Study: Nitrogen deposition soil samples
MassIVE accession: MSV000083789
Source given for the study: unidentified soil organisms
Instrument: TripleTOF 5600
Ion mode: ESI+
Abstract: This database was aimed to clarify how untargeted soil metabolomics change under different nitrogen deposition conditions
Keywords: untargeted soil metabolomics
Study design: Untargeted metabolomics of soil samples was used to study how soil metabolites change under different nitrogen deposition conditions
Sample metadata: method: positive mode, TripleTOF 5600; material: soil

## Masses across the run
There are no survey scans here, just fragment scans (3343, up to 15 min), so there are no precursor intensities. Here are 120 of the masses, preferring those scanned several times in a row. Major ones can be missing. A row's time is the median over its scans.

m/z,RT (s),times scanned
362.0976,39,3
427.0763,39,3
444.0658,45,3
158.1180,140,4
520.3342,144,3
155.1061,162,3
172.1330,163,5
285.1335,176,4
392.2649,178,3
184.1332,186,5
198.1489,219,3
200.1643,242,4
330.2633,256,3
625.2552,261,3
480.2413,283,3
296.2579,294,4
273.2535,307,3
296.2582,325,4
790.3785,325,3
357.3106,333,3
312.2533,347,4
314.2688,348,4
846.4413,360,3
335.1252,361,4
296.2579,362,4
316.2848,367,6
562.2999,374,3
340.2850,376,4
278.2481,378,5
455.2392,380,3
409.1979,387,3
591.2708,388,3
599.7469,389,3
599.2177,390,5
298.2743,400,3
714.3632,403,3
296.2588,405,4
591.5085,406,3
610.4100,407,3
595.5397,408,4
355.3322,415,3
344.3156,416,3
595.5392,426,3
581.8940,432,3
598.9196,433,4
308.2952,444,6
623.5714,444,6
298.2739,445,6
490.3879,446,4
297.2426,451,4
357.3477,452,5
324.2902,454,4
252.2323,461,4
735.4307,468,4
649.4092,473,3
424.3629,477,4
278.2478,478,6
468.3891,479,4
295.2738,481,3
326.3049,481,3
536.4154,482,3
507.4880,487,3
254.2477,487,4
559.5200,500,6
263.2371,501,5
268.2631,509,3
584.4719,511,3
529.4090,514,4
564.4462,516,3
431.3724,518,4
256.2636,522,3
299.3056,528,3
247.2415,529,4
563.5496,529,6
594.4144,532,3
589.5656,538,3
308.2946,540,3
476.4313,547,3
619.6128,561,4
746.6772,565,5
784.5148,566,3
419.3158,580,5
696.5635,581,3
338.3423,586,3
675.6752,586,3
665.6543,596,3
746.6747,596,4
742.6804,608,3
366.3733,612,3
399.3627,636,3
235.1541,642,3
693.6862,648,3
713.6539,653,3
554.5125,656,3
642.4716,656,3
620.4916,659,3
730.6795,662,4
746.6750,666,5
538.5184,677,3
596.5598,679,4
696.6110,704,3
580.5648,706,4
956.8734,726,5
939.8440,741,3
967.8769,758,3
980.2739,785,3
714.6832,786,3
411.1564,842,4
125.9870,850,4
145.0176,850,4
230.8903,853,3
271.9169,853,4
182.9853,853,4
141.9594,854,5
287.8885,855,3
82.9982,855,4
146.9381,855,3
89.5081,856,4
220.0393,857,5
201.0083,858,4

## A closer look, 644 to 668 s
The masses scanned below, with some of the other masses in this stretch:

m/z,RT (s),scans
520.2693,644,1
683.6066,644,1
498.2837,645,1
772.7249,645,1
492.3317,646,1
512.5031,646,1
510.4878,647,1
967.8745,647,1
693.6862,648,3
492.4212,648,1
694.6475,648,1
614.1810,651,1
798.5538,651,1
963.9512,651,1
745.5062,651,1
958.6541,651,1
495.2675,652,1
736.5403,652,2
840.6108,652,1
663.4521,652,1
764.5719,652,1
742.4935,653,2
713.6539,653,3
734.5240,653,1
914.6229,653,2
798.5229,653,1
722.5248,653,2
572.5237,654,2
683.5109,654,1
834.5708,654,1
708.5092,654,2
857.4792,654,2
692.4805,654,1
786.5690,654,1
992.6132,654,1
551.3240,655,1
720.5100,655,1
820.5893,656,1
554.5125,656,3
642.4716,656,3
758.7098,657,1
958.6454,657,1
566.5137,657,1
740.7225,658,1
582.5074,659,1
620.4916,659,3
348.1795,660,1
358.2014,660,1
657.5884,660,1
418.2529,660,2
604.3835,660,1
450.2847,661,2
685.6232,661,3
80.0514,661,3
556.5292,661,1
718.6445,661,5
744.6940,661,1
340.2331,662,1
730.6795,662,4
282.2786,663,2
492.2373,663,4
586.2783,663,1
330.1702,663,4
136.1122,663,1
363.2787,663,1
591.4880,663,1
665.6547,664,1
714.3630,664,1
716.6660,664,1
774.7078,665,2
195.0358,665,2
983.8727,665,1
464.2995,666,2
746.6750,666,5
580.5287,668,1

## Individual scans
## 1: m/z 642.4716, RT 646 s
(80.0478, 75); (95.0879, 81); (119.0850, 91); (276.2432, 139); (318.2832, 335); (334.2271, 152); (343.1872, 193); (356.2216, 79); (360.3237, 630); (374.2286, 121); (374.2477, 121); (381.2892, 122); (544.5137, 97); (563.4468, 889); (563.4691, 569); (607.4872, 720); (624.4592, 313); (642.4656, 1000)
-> Neutral losses: H2O to 624.4592. By mass alone: 119.0850 C9H11+. No formula scored well. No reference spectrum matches.

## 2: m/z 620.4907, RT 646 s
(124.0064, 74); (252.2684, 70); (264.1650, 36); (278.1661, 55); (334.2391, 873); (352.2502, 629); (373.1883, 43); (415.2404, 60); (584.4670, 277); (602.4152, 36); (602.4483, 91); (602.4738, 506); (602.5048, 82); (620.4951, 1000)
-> Ion formula probably C34H70NO6S+. A better scan would help confirm this. (p = 0.72).
Chance of each structure for C34H69NO6S [M+H]+:
  Sulfobacin A, CC(C)CCCCCCCCCCCC(O)CC(=O)NC(CS(=O)(=O)O)C(O)CCCCCCCCCCCC(C)C: 0.29
  something else: 0.71
Annotated peaks:
  124.0064 = C2H6NO3S+
  252.2684 = C17H34N+
  352.2502 = C17H38NO4S+
  620.4951 = C34H70NO6S+ (precursor)

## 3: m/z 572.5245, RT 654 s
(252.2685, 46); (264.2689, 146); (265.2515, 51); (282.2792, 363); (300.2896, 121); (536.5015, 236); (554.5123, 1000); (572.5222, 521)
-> Tentatively the lipid Cer 34:0;O4 (C34H69NO5, [M+H]+). (p = 0.55).
Annotated peaks:
  252.2685 = C17H34N+
  264.2689 = C18H34N+
  265.2515 = C18H33O+
  282.2792 = C18H36NO+
  300.2896 = C18H38NO2+
  536.5015 = C34H66NO3+
  554.5123 = C34H68NO4+
  572.5222 = C34H70NO5+ (precursor)

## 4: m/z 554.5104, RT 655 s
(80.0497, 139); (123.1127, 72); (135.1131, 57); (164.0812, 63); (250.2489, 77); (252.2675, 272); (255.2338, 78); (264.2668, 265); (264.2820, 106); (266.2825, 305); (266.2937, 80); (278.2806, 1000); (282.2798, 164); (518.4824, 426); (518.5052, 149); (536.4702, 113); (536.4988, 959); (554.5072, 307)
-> Comes out with scan 3, and the two masses fit one molecule, C34H69NO5, as [M+H]+ there and [M+H-H2O]+ here. That would make the ion C34H68NO4+.

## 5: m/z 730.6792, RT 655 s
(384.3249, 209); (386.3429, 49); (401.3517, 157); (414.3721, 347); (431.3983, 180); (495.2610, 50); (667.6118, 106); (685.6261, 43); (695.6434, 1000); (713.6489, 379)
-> Neutral losses: H2O + NH3 to 695.6434. Candidate ion formulas, none certain: C44H89N3NaO3+ 0.17. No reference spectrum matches.

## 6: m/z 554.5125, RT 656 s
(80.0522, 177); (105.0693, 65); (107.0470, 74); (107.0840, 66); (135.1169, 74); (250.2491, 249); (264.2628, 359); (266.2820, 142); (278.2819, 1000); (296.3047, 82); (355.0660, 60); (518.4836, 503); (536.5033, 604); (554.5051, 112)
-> Comes out with scan 3, and the two masses fit one molecule, C34H69NO5, as [M+H]+ there and [M+H-H2O]+ here. That would make the ion C34H68NO4+.

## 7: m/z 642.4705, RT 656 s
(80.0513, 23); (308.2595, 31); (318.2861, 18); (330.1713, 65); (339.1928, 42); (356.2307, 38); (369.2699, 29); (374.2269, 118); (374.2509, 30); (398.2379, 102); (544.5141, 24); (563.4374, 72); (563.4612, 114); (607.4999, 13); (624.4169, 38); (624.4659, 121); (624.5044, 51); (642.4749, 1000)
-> Ion formula probably C34H69NNaO6S+. This ion alone may not settle the call.

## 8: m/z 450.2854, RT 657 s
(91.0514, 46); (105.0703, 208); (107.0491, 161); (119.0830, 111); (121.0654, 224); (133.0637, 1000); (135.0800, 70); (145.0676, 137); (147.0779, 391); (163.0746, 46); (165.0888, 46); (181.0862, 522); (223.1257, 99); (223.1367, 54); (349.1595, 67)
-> By mass alone: 121.0654 C8H9O+, 105.0703 C8H9+. No formula scored well. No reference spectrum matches.

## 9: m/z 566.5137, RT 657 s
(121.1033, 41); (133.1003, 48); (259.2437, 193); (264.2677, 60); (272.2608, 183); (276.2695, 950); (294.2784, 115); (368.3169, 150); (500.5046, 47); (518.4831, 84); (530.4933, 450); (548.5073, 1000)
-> Likely formula C35H67NO4 ([M+H]+, ion C35H68NO4+). (p = 0.99).
Annotated peaks:
  133.1003 = C10H13+
  259.2437 = C19H31+
  264.2677 = C18H34N+
  276.2695 = C19H34N+
  294.2784 = C19H36NO+
  368.3169 = C22H42NO3+
  500.5046 = C31H66NO3+
  530.4933 = C35H64NO2+
  548.5073 = C35H66NO3+

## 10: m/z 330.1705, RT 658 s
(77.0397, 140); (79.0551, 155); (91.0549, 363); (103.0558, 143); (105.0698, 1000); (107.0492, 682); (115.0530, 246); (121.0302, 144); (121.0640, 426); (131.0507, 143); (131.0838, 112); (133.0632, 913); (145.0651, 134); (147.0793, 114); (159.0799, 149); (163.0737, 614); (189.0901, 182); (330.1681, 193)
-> [M+NH4]+ of C19H20O4; a weak lead is c1cc(OCC2CO2)ccc1Cc1ccc(OCC2CO2)cc1 or something close to it. (p = 0.56).
Chance of each structure for C19H20O4 [M+NH4]+:
  c1cc(OCC2CO2)ccc1Cc1ccc(OCC2CO2)cc1: 0.30
  c1ccc(OCC2CO2)c(Cc2ccccc2OCC2CO2)c1: 0.12
  c1ccc(OCC2CO2)c(Cc2ccc(OCC3CO3)cc2)c1: 0.07
  something else: 0.51
Annotated peaks:
  77.0397 = C6H5+
  79.0551 = C6H7+
  91.0549 = C7H7+
  105.0698 = C8H9+
  107.0492 = C7H7O+
  121.0640 = C8H9O+
  145.0651 = C10H9O+
  159.0799 = C11H11O+
  189.0901 = C12H13O2+
  330.1681 = C19H24NO4+ (precursor)

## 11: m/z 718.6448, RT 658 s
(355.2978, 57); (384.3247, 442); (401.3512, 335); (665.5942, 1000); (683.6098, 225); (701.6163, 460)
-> Likely formula C44H80N2O4 ([M+NH4]+, ion C44H84N3O4+). (p = 0.72).
Annotated peaks:
  401.3512 = C26H45N2O+
  665.5942 = C44H77N2O2+
  683.6098 = C44H79N2O3+
  701.6163 = C44H81N2O4+

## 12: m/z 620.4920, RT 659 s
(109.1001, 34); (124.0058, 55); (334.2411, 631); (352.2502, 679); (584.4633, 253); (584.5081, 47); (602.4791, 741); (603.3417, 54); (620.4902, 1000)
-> [M+H]+ of C34H69NO6S; a weak lead is Sulfobacin A, CC(C)CCCCCCCCCCCC(O)CC(=O)NC(CS(=O)(=O)O)C(O)CCCCCCCCCCCC(C)C or something close to it. (p = 0.51). Class: Fatty Acyls.
Annotated peaks:
  124.0058 = C2H6NO3S+
  334.2411 = C17H36NO3S+
  352.2502 = C17H38NO4S+
  602.4791 = C34H68NO5S+
  620.4902 = C34H70NO6S+ (precursor)

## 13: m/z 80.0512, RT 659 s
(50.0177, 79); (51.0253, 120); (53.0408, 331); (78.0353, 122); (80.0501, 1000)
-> Ion formula C5H6N+; adduct and structure open.

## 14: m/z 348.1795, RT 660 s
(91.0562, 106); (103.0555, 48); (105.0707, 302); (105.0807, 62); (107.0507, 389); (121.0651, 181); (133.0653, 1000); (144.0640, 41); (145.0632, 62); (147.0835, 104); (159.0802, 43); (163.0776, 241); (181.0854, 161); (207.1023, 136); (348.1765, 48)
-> Likely formula C19H22O5 ([M+NH4]+, ion C19H26NO5+). (p = 0.74).
Chance of each structure for C19H22O5 [M+NH4]+:
  OCC(O)COc1ccc(Cc2ccc(OCC3CO3)cc2)cc1: 0.13
  OCC(O)COc1ccccc1Cc1ccccc1OCC1CO1: 0.06
  OCC(O)COc1ccccc1Cc1ccc(OCC2CO2)cc1: 0.05
  something else: 0.76
Annotated peaks:
  105.0707 = C8H9+
  121.0651 = C8H9O+
  133.0653 = C9H9O+
  159.0802 = C11H11O+
  181.0854 = C10H13O3+
  207.1023 = C12H15O3+

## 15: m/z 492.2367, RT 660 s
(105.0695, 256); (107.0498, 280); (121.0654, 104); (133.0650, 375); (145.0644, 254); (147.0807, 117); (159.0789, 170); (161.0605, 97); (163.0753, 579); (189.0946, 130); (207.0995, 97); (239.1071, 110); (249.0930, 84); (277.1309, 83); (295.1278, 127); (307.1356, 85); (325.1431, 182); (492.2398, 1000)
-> Likely formula C29H30O6 ([M+NH4]+, ion C29H34NO6+). (p = 0.94).
Chance of each structure for C29H30O6 [M+NH4]+:
  c1ccc(OCC2CO2)c(Cc2cccc(Cc3ccccc3OCC3CO3)c2OCC2CO2)c1: 0.09
  CC(c1ccc(OCC2CO2)cc1)(c1ccc(OCC2CO2)cc1)c1ccc(OCC2CO2)cc1: 0.06
  c1cc(OCC2CO2)ccc1Cc1ccc(Cc2ccc(OCC3CO3)cc2)c(OCC2CO2)c1: 0.04
  something else: 0.81
Annotated peaks:
  105.0695 = C8H9+
  107.0498 = C7H7O+
  121.0654 = C8H9O+
  133.0650 = C9H9O+
  145.0644 = C10H9O+
  147.0807 = C10H11O+
  161.0605 = C10H9O2+
  163.0753 = C10H11O2+
  239.1071 = C16H15O2+
  249.0930 = C17H13O2+
  277.1309 = C15H19NO4+•
  325.1431 = C20H21O4+
  492.2398 = C29H34NO6+ (precursor)

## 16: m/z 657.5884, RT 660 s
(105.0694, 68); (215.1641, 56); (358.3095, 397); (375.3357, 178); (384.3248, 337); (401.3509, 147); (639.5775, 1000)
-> Likely formula C42H76N2O3 ([M+H]+, ion C42H77N2O3+). (p = 0.85).
Annotated peaks:
  105.0694 = C8H9+
  215.1641 = C12H23O3+
  358.3095 = C24H40NO+
  375.3357 = C24H43N2O+
  384.3248 = C26H42NO+
  401.3509 = C26H45N2O+

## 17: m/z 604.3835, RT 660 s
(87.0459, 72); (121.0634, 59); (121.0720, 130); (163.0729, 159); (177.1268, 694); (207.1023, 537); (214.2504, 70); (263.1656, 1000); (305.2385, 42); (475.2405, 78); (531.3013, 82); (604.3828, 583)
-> Likely Cc1cc(CCC(=O)OCCOCCOCCOC(=O)CCc2cc(C)c(O)c(C(C)(C)C)c2)cc(C(C)(C)C)c1O (C34H50O8, [M+NH4]+). (p = 0.82). Class: Benzene and substituted derivatives.
Chance of each structure for C34H50O8 [M+NH4]+:
  Cc1cc(CCC(=O)OCCOCCOCCOC(=O)CCc2cc(C)c(O)c(C(C)(C)C)c2)cc(C(C)(C)C)c1O: 0.82
  something else: 0.18
Annotated peaks:
  177.1268 = C12H17O+ (*Cc1cc(C)c(O)c(C(C)(C)C)c1)
  207.1023 = C12H15O3+
  263.1656 = C16H23O3+ (*CCOC(=O)CCc1cc(C)c(O)c(C(C)(C)C)c1)
  604.3828 = C34H54NO8+ (precursor)

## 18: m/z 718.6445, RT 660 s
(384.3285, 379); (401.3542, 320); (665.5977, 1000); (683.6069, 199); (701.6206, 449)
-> Likely formula C44H80N2O4 ([M+NH4]+, ion C44H84N3O4+). (p = 0.72).
Annotated peaks:
  384.3285 = C26H42NO+
  401.3542 = C26H45N2O+
  665.5977 = C44H77N2O2+
  683.6069 = C44H79N2O3+
  701.6206 = C44H81N2O4+

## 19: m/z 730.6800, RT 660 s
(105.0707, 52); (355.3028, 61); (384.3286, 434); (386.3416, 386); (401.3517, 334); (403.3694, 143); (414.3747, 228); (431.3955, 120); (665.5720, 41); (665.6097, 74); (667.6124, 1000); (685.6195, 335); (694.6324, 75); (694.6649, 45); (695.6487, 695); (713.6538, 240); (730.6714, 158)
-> Neutral losses: NH3 to 713.6538, C2H7N to 685.6195. By mass alone: 105.0707 C8H9+. No formula scored well. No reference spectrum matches.

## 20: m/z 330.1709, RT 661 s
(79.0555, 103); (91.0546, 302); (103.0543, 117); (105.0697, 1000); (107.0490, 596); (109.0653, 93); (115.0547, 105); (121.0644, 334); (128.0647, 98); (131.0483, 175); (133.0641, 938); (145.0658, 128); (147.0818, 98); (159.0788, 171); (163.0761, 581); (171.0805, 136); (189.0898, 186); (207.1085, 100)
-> [M+NH4]+ of C19H20O4; a weak lead is c1cc(OCC2CO2)ccc1Cc1ccc(OCC2CO2)cc1 or something close to it. (p = 0.56).
Chance of each structure for C19H20O4 [M+NH4]+:
  c1cc(OCC2CO2)ccc1Cc1ccc(OCC2CO2)cc1: 0.30
  c1ccc(OCC2CO2)c(Cc2ccccc2OCC2CO2)c1: 0.12
  c1ccc(OCC2CO2)c(Cc2ccc(OCC3CO3)cc2)c1: 0.07
  something else: 0.51
Annotated peaks:
  91.0546 = C7H7+
  103.0543 = C8H7+
  105.0697 = C8H9+
  107.0490 = C7H7O+
  109.0653 = C7H9O+
  115.0547 = C9H7+
  121.0644 = C8H9O+
  131.0483 = C9H7O+
  133.0641 = C9H9O+
  145.0658 = C10H9O+
  163.0761 = C10H11O2+
  171.0805 = C12H11O+

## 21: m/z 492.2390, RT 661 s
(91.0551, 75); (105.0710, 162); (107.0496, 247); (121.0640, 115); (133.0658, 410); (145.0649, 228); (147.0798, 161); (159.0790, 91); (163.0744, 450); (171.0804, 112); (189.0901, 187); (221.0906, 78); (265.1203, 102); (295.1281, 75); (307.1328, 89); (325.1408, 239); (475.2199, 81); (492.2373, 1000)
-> Likely formula C29H30O6 ([M+NH4]+, ion C29H34NO6+). (p = 0.95).
Chance of each structure for C29H30O6 [M+NH4]+:
  c1ccc(OCC2CO2)c(Cc2cccc(Cc3ccccc3OCC3CO3)c2OCC2CO2)c1: 0.09
  CC(c1ccc(OCC2CO2)cc1)(c1ccc(OCC2CO2)cc1)c1ccc(OCC2CO2)cc1: 0.06
  c1cc(OCC2CO2)ccc1Cc1ccc(Cc2ccc(OCC3CO3)cc2)c(OCC2CO2)c1: 0.04
  something else: 0.81
Annotated peaks:
  91.0551 = C7H7+
  105.0710 = C8H9+
  107.0496 = C7H7O+
  121.0640 = C8H9O+
  133.0658 = C9H9O+
  145.0649 = C10H9O+
  147.0798 = C10H11O+
  163.0744 = C10H11O2+
  171.0804 = C12H11O+
  189.0901 = C12H13O2+
  307.1328 = C20H19O3+
  492.2373 = C29H34NO6+ (precursor)

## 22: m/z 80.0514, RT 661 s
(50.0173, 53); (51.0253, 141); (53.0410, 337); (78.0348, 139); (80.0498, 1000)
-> Ion formula C5H6N+; adduct and structure open.

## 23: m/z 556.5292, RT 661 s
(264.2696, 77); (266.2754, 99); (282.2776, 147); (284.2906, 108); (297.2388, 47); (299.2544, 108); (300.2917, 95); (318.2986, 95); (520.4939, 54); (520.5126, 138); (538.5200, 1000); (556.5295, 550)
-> Likely the lipid Cer 34:0;O3 (C34H69NO4, [M+H]+). A better scan would help confirm this. (p = 0.85).
Annotated peaks:
  264.2696 = C18H34N+
  282.2776 = C18H36NO+
  300.2917 = C18H38NO2+
  318.2986 = C18H40NO3+
  520.5126 = C34H66NO2+
  538.5200 = C34H68NO3+
  556.5295 = C34H70NO4+ (precursor)

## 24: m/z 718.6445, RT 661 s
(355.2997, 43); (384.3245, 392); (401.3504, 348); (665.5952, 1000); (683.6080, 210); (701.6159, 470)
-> Likely formula C44H80N2O4 ([M+NH4]+, ion C44H84N3O4+). (p = 0.72).
Annotated peaks:
  355.2997 = C25H39O+
  665.5952 = C44H77N2O2+
  683.6080 = C44H79N2O3+
  701.6159 = C44H81N2O4+

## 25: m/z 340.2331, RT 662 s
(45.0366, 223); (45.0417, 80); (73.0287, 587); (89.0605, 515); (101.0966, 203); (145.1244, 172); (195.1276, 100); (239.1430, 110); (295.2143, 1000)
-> Ion formula probably C15H34NO7+. The call may need more than this one scan.

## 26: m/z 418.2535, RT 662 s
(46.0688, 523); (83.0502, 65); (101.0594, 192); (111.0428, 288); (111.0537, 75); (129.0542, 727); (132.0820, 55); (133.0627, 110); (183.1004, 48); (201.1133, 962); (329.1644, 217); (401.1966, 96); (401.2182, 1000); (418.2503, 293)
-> By mass alone: 132.0820 C9H10N+, 83.0502 C5H7O+. No formula scored well. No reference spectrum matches.

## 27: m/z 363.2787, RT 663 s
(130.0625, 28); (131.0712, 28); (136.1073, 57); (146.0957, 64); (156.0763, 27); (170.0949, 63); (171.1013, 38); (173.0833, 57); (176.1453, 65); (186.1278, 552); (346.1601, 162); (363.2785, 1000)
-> [M+H]+ of C25H34N2; best candidate, uncertain: Bis(2,6-diisopropylphenyl)carbodiimide, CC(C)c1cccc(C(C)C)c1N=C=Nc1c(C(C)C)cccc1C(C)C. A better scan would help confirm this. (p = 0.62).
Chance of each structure for C25H34N2 [M+H]+:
  Bis(2,6-diisopropylphenyl)carbodiimide, CC(C)c1cccc(C(C)C)c1N=C=Nc1c(C(C)C)cccc1C(C)C: 0.62
  N,N'-bis[2,3-di(propan-2-yl)phenyl]methanediimine, CC(C)c1cccc(N=C=Nc2cccc(C(C)C)c2C(C)C)c1C(C)C: 0.04
  N,N'-bis[2,4-di(propan-2-yl)phenyl]methanediimine, CC(C)c1ccc(N=C=Nc2ccc(C(C)C)cc2C(C)C)c(C(C)C)c1: 0.04
  something else: 0.30
Annotated peaks:
  146.0957 = C10H12N+
  186.1278 = C13H16N+
  363.2785 = C25H35N2+ (precursor)

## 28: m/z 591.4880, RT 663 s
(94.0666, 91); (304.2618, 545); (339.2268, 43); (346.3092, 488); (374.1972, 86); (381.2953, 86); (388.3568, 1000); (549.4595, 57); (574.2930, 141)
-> Likely formula C39H62N2O2 ([M+H]+, ion C39H63N2O2+). (p = 0.89).
Chance of each structure for C39H62N2O2 [M+H]+:
  CCCCCCCCCCCCCC(=O)N(C(=O)Nc1c(C(C)C)cccc1C(C)C)c1c(C(C)C)cccc1C(C)C (in silico): 0.19
  something else: 0.81
Annotated peaks:
  304.2618 = C20H34NO+
  346.3092 = C23H40NO+
  388.3568 = C26H46NO+

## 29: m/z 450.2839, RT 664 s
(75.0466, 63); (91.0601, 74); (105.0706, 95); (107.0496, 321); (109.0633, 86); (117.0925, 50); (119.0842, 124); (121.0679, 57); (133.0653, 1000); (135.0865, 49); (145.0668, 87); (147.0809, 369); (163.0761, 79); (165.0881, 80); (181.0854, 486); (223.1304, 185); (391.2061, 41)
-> Ion formula probably C25H40NO6+. The call may need more than this one scan. (p = 0.54).
Annotated peaks:
  105.0706 = C8H9+
  107.0496 = C7H7O+
  133.0653 = C9H9O+
  147.0809 = C10H11O+
  163.0761 = C10H11O2+
  181.0854 = C10H13O3+

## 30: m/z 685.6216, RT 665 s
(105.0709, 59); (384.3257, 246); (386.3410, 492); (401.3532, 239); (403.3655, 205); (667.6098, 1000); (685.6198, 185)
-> Likely formula C44H80N2O3 ([M+H]+, ion C44H81N2O3+). (p = 0.88).
Chance of each structure for C44H80N2O3 [M+H]+:
  CCCCCCCCCCCCCCCCCC(=O)NCc1cccc(CNC(=O)CCCCCCCCCCC(O)CCCCCC)c1: 0.23
  CCCCCCCCCCCCCCCCCC(=O)NCc1cccc(CNC(=O)CCCCCCCCCCCCCCCCCO)c1 (in silico): 0.03
  something else: 0.74
Annotated peaks:
  105.0709 = C8H9+
  384.3257 = C26H42NO+
  386.3410 = C26H44NO+
  401.3532 = C26H45N2O+
  667.6098 = C44H79N2O2+
  685.6198 = C44H81N2O3+ (precursor)

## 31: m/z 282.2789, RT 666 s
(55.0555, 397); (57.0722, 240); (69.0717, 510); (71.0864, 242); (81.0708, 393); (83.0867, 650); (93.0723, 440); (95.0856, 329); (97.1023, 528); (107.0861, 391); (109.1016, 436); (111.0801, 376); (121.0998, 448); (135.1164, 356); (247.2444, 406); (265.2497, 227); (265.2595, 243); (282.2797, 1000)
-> Ion formula C18H36NO+; adduct and structure open. A better scan would help confirm this.

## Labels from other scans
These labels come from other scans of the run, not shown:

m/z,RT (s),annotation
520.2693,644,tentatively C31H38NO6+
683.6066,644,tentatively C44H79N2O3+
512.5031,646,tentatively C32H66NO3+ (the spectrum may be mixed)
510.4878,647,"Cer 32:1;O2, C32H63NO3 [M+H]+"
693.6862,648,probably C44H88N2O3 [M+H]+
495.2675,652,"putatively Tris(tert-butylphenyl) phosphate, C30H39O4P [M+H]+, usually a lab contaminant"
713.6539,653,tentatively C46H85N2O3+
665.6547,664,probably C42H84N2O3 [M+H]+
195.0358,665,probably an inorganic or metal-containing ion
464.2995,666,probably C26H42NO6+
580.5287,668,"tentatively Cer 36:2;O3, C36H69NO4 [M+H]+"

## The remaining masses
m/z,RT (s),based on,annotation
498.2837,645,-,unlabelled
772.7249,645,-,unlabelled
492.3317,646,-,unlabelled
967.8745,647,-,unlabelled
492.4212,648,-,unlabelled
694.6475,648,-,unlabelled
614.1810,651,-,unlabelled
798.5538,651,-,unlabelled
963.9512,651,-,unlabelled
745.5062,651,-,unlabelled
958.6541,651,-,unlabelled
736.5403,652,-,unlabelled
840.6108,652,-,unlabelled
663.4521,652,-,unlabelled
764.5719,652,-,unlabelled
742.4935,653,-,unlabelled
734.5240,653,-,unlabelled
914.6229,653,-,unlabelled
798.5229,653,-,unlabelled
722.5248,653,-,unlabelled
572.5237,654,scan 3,"tentatively Cer 34:0;O4, C34H69NO5 [M+H]+"
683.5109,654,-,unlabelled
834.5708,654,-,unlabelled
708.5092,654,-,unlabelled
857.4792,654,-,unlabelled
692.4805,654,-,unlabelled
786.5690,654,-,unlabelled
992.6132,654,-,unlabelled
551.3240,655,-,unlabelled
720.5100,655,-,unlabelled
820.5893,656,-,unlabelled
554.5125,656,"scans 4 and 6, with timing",probably [M+H-H2O]+ of the molecule that gives 572.5237 (tentatively Cer 34:0;O4)
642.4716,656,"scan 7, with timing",probably [M+Na]+ of the molecule that gives 620.4916 (tentatively Sulfobacin A or an isomer)
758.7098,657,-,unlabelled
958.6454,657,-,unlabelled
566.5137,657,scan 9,probably C35H67NO4 [M+H]+
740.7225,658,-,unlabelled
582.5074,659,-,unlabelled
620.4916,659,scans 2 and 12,"tentatively Sulfobacin A or an isomer, C34H69NO6S [M+H]+"
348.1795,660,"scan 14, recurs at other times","probably C19H22O5 [M+NH4]+ (perhaps background, or a peak's tail)"
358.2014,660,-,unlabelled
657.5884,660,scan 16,probably C42H76N2O3 [M+H]+
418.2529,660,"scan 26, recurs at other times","unlabelled (perhaps background, or a peak's tail)"
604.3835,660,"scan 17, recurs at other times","likely Cc1cc(CCC(=O)OCCOCCOCCOC(=O)CCc2cc(C)c(O)c(C(C)(C)C)c2)cc(C(C)(C)C)c1O, C34H50O8 [M+NH4]+, usually a lab contaminant (perhaps background, or a peak's tail)"
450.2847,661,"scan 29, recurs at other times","tentatively C25H40NO6+ (perhaps background, or a peak's tail)"
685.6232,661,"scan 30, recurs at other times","probably C44H80N2O3 [M+H]+ (perhaps background, or a peak's tail)"
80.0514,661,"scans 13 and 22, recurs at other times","probably C5H6N+ (perhaps background, or a peak's tail)"
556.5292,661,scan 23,"likely Cer 34:0;O3, C34H69NO4 [M+H]+"
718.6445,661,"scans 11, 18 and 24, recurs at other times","probably C44H80N2O4 [M+NH4]+ (perhaps background, or a peak's tail)"
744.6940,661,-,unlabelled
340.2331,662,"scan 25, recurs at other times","tentatively C15H34NO7+ (perhaps background, or a peak's tail)"
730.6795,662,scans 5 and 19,unlabelled
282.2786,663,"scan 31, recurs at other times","probably C18H36NO+ (perhaps background, or a peak's tail)"
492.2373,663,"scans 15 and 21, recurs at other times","probably C29H30O6 [M+NH4]+ (perhaps background, or a peak's tail)"
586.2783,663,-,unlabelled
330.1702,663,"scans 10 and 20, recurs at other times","tentatively c1cc(OCC2CO2)ccc1Cc1ccc(OCC2CO2)cc1 or an isomer, C19H20O4 [M+NH4]+, usually a lab contaminant (perhaps background, or a peak's tail)"
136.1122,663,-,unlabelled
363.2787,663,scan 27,"tentatively Bis(2,6-diisopropylphenyl)carbodiimide, C25H34N2 [M+H]+, usually a lab contaminant"
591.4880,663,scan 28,probably C39H62N2O2 [M+H]+
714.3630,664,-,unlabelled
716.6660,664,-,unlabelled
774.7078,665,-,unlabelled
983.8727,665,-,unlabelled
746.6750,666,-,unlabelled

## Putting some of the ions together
- At 654 s, 2 masses probably come from one molecule, tentatively Cer 34:0;O4 (C34H69NO5): 572.5237 [M+H]+ and 554.5125 [M+H-H2O]+.
- At 659 s, 2 masses probably come from one molecule, tentatively Sulfobacin A or an isomer (C34H69NO6S): 620.4916 [M+H]+ and 642.4716 [M+Na]+.